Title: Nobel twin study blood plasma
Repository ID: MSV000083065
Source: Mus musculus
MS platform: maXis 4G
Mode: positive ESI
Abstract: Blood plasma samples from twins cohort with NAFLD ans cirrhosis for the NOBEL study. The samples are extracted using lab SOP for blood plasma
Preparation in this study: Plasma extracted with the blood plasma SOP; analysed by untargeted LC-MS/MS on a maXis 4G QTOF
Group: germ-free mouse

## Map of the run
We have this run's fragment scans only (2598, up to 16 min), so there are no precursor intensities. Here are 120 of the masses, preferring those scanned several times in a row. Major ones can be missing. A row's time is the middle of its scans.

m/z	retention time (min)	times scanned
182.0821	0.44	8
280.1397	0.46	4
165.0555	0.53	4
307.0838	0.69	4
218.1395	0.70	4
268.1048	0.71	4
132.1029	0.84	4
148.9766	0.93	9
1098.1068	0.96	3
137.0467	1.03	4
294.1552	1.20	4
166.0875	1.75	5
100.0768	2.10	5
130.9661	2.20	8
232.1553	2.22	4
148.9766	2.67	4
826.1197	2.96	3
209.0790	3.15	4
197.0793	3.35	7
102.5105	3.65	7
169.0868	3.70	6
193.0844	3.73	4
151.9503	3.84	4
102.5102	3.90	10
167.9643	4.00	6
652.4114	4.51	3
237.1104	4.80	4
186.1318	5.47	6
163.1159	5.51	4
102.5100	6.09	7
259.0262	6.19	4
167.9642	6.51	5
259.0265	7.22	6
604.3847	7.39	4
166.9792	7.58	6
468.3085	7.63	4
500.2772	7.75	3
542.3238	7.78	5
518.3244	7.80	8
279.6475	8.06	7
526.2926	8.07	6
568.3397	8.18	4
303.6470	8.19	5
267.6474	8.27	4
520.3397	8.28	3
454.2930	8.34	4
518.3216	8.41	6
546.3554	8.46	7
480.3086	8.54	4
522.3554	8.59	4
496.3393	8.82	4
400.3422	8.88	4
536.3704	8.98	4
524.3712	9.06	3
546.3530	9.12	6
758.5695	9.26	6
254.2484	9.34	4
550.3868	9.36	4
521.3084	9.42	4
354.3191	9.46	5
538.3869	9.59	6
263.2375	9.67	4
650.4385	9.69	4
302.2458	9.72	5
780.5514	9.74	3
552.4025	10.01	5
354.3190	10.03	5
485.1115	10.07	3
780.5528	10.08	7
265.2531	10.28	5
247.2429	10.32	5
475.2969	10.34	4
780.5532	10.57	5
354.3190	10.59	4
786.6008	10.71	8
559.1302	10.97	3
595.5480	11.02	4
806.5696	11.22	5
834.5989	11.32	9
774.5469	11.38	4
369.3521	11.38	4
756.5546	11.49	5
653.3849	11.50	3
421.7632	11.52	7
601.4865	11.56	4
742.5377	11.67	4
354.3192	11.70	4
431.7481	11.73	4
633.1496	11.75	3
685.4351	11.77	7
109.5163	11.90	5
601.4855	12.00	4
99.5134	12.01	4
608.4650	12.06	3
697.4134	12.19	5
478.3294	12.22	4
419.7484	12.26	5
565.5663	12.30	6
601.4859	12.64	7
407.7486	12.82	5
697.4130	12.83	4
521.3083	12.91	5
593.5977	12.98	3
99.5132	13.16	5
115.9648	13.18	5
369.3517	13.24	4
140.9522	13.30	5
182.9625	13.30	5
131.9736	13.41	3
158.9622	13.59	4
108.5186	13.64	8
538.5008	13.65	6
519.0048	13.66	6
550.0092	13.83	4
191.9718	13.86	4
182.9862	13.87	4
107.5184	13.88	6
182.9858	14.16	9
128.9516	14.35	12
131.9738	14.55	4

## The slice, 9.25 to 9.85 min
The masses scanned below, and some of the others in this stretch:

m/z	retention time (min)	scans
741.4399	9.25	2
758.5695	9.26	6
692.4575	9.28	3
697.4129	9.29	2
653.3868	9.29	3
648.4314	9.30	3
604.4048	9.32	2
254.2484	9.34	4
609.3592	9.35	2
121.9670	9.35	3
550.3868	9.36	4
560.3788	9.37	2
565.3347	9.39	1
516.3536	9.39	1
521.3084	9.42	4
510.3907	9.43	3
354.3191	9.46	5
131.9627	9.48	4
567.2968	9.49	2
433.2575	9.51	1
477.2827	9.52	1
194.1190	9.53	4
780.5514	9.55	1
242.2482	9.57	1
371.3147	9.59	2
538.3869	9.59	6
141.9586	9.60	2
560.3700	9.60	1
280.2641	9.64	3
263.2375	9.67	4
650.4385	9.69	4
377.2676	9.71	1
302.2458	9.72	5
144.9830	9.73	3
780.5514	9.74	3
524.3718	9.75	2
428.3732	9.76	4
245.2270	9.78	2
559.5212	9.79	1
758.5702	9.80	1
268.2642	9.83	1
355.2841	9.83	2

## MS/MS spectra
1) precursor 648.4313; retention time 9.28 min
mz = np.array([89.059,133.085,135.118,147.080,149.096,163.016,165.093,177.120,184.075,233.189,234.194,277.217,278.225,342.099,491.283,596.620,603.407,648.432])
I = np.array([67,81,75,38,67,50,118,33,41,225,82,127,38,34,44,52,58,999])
Tentative composition C33H62NO11+. The call may need more than this one scan.

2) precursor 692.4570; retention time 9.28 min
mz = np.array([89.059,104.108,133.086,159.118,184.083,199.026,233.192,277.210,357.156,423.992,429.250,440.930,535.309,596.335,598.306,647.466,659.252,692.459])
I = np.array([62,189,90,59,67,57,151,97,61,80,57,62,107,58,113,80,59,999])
No formula scored well. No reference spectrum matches.

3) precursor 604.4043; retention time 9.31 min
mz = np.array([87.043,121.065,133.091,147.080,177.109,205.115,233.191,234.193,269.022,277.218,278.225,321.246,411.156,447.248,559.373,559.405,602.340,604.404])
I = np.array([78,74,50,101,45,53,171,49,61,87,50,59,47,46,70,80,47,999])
No formula scored well. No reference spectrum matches.

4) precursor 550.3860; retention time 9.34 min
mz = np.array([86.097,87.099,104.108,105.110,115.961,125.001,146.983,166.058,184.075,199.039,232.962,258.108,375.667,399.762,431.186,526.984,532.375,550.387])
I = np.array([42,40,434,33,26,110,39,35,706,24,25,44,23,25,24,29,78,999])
Ion C28H57NO7P+, likely [M+H]+ of C28H56NO7P; structure open. Likely class: Glycerophospholipids. This scan alone may not settle the call.
Annotated peaks: 86.097 C5H12N+; 104.108 C5H14NO+; 125.001 C2H6O4P+; 184.075 C5H15NO4P+; 550.387 C28H57NO7P+ precursor

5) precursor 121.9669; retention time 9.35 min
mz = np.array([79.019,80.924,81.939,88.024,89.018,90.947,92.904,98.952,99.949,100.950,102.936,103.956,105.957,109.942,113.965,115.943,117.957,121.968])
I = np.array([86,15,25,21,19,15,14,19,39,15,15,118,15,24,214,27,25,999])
Likely inorganic or metal-containing ion.

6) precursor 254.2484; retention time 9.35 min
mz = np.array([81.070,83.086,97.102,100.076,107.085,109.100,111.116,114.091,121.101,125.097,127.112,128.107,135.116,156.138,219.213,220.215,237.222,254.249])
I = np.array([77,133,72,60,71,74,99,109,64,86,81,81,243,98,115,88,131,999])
Ion formula C16H32NO+; adduct and structure open.

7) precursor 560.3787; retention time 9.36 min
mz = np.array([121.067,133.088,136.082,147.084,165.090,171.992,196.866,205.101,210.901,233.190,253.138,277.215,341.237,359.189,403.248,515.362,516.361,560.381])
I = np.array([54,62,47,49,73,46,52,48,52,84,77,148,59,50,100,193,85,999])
Neutral losses: CH3NO to 515.362. No formula scored well. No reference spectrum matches.

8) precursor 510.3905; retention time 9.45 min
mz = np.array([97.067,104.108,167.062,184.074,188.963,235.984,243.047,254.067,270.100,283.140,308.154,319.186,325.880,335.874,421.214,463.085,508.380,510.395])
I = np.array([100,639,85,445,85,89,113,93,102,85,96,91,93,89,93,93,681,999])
Ion formula C26H57NO6P+; adduct and structure open.

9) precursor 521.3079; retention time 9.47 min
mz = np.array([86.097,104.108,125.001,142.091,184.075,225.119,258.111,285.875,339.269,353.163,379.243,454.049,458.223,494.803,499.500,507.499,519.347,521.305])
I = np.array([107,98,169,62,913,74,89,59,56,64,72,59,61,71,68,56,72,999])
No formula scored well. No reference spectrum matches.

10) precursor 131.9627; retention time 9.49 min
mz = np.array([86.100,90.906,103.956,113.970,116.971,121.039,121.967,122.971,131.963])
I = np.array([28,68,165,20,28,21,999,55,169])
Likely inorganic or metal-containing ion.

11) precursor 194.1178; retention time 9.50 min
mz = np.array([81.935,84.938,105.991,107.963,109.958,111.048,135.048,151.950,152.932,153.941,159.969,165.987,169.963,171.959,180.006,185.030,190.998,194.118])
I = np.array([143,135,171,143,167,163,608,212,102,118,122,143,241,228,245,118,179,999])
Tentative composition C11H16NO2+. Some main peaks are unassigned, so the spectrum may be mixed.

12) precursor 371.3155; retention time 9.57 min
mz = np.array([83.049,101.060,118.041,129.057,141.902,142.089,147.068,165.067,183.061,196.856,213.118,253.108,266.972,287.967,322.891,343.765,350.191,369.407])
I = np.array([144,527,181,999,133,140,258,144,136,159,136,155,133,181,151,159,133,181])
Tentative composition C22H43O4+. Some main peaks are unassigned, so the spectrum may be mixed.

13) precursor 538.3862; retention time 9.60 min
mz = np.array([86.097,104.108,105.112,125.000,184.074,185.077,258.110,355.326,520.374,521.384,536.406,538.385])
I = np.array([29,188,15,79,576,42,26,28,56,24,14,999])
Level 3: LPC 19:0 | C27H56NO7P | [M+H]+.
Annotated peaks: 86.097 C5H12N+; 104.108 C5H14NO+; 125.000 C2H6O4P+; 184.074 C5H15NO4P+; 258.110 C8H21NO6P+; 538.385 C27H57NO7P+ precursor

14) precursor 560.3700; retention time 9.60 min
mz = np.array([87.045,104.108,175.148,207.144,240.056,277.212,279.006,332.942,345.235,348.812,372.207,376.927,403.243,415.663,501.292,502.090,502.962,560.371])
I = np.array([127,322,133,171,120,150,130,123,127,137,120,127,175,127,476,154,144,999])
Appears at about the same time as scan 13, and the two masses fit one molecule, C27H56NO7P, as [M+H]+ there and [M+Na]+ here. So this ion is probably C27H56NNaO7P+.

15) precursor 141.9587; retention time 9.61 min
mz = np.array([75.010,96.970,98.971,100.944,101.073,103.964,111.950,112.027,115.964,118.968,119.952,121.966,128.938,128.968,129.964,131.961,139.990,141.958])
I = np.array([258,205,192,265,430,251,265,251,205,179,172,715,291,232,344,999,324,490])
Likely inorganic or metal-containing ion.

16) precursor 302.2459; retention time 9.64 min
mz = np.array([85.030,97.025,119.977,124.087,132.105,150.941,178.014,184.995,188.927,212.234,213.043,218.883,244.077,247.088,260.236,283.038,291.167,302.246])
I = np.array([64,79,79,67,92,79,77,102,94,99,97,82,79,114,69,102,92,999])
Ion formula C18H33NNaO+; adduct and structure open. This ion alone may not settle the call.

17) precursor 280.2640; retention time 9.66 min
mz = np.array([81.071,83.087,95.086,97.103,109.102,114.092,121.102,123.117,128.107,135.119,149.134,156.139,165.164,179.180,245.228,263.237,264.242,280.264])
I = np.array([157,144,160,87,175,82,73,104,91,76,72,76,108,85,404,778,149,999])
Likely the lipid FA 18:2 amide (C18H33NO, [M+H]+).
Annotated peaks: 81.071 C6H9+; 83.087 C6H11+; 95.086 C7H11+; 109.102 C8H13+; 114.092 C6H12NO+; 121.102 C9H13+; 123.117 C9H15+; 128.107 C7H14NO+; 149.134 C11H17+; 156.139 C9H18NO+; 165.164 C12H21+; 179.180 C13H23+; 245.228 C18H29+; 263.237 C18H31O+; 280.264 C18H34NO+ precursor

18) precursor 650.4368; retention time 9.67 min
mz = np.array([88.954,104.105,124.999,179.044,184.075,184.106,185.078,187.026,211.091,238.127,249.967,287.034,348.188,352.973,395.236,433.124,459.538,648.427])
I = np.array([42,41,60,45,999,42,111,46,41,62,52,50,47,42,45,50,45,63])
Likely the lipid PC 25:1;O (C33H64NO9P, [M+H]+).
Annotated peaks: 184.075 C5H15NO4P+; 187.026 C7H7O6+; 287.034 C11H12O7P+

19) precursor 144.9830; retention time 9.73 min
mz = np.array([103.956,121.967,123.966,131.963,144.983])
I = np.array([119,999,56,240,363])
Tentative composition C5H2N2NaS+. The call may need more than this one scan. Some main peaks are unassigned, so the spectrum may be mixed.

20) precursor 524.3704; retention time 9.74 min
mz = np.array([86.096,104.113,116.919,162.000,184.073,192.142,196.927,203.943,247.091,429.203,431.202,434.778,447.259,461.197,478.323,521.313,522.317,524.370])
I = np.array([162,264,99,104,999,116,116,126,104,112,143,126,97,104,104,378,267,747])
Ion formula C26H55NO7P+; adduct and structure open.

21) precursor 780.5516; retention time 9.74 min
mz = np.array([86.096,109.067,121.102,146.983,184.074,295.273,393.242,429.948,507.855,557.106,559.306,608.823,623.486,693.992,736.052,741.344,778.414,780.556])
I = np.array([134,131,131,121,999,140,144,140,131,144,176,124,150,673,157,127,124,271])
Ion formula C42H80NNaO8P+; adduct and structure open. This ion alone may not settle the call.

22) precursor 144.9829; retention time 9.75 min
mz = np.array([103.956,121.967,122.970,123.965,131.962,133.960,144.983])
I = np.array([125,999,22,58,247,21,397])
Tentative composition C5H2N2NaS+. The call may need more than this one scan. Some main peaks are unassigned, so the spectrum may be mixed.

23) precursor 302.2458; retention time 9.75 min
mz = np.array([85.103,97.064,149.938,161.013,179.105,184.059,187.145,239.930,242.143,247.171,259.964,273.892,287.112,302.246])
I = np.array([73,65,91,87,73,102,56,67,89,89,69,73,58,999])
Appears at about the same time as scan 17, and together they fit one molecule, C18H33NO, as [M+H]+ there and [M+Na]+ here. So this ion is probably C18H33NNaO+.

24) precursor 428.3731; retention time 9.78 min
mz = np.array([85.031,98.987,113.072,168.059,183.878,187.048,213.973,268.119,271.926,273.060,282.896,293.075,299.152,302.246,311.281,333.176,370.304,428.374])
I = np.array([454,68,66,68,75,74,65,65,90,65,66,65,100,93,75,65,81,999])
Tentative composition C25H50NO4+.

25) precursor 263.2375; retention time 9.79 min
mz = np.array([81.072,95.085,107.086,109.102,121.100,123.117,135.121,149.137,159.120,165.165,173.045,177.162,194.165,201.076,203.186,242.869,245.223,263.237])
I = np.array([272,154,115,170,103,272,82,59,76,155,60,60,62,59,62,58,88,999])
Elutes with scan 17, and the two masses fit one molecule, C18H33NO, as [M+H]+ there and [M+H-NH3]+ here. The ion is then C18H31O+.

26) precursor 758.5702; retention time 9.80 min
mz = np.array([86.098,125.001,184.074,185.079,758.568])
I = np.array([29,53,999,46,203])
Lipid PC 34:2 (C42H80NO8P, [M+H]+); chains and positions are not fixed.
Annotated peaks: 125.001 C2H6O4P+; 184.074 C5H15NO4P+; 758.568 C42H81NO8P+ precursor

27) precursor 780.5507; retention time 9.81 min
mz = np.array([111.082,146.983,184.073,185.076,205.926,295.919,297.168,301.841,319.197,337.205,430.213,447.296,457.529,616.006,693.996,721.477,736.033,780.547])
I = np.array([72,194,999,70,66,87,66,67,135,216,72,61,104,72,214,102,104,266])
Elutes with scan 26, and the two masses fit one molecule, C42H80NO8P, as [M+H]+ there and [M+Na]+ here. So this ion is probably C42H80NNaO8P+.
Annotated peaks: 146.983 C2H5NaO4P+; 297.168 C14H26NaO5+; 319.197 C22H25NO+•; 780.547 C42H80NNaO8P+ precursor

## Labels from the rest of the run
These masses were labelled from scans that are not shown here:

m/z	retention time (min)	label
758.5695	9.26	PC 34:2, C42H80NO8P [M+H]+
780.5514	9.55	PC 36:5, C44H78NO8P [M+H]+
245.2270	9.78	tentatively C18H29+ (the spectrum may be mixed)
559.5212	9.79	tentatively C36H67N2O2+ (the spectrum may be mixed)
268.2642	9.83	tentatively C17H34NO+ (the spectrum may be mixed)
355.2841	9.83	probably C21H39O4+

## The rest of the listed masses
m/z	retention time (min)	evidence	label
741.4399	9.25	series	likely an ethoxylated polymer, in a series 44.026 Da apart in neutral mass
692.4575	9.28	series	likely an ethoxylated polymer, in a series 44.026 Da apart in neutral mass
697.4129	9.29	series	likely an ethoxylated polymer, in a series 44.026 Da apart in neutral mass
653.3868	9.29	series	likely an ethoxylated polymer, in a series 44.026 Da apart in neutral mass
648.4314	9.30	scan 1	tentatively C33H62NO11+, in a PEG-type series, so probably a contaminant
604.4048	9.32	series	likely an ethoxylated polymer, in a series 44.026 Da apart in neutral mass
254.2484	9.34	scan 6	probably C16H32NO+
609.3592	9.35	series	likely an ethoxylated polymer, in a series 44.026 Da apart in neutral mass
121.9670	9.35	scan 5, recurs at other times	probably an inorganic or metal-containing ion (perhaps background, or a peak's tail)
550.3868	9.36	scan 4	probably C28H56NO7P [M+H]+
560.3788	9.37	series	likely an ethoxylated polymer, in a series 44.026 Da apart in neutral mass
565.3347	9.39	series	likely an ethoxylated polymer, in a series 44.026 Da apart in neutral mass
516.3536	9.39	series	likely an ethoxylated polymer, in a series 44.026 Da apart in neutral mass
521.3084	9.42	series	likely an ethoxylated polymer, in a series 44.026 Da apart in neutral mass
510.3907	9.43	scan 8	probably C26H57NO6P+
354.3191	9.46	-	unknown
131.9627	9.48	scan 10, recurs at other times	probably an inorganic or metal-containing ion (perhaps background, or a peak's tail)
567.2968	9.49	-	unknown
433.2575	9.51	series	likely an ethoxylated polymer, in a series 44.026 Da apart in neutral mass
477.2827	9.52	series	likely an ethoxylated polymer, in a series 44.026 Da apart in neutral mass
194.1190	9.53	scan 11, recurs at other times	tentatively C11H16NO2+ (the spectrum may be mixed) (perhaps background, or a peak's tail)
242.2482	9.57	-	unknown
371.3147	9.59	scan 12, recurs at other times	tentatively C22H43O4+ (the spectrum may be mixed) (perhaps background, or a peak's tail)
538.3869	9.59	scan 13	LPC 19:0, C27H56NO7P [M+H]+
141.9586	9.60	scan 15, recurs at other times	probably an inorganic or metal-containing ion (perhaps background, or a peak's tail)
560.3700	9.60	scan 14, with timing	probably [M+Na]+ of the molecule that gives 538.3869 (LPC 19:0)
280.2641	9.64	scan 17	likely FA 18:2 amide, C18H33NO [M+H]+
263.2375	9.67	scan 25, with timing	probably [M+H-NH3]+ of the molecule that gives 280.2641 (likely FA 18:2 amide)
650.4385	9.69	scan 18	likely PC 25:1;O, C33H64NO9P [M+H]+
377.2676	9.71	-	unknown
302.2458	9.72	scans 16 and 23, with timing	probably [M+Na]+ of the molecule that gives 280.2641 (likely FA 18:2 amide)
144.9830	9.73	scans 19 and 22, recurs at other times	tentatively C5H2N2NaS+ (the spectrum may be mixed) (perhaps background, or a peak's tail)
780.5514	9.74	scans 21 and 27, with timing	probably [M+Na]+ of the molecule that gives 758.5702 (PC 34:2)
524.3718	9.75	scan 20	probably C26H55NO7P+
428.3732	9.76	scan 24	tentatively C25H50NO4+
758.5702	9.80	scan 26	PC 34:2, C42H80NO8P [M+H]+

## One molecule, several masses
- At 9.59 min, 2 masses probably come from one molecule, LPC 19:0 (C27H56NO7P): 538.3869 [M+H]+ and 560.3700 [M+Na]+.
- At 9.64 min, 3 masses probably come from one molecule, likely FA 18:2 amide (C18H33NO): 280.2641 [M+H]+, 302.2458 [M+Na]+ and 263.2375 [M+H-NH3]+.
- At 9.80 min, 2 masses probably come from one molecule, PC 34:2 (C42H80NO8P): 758.5702 [M+H]+ and 780.5514 [M+Na]+.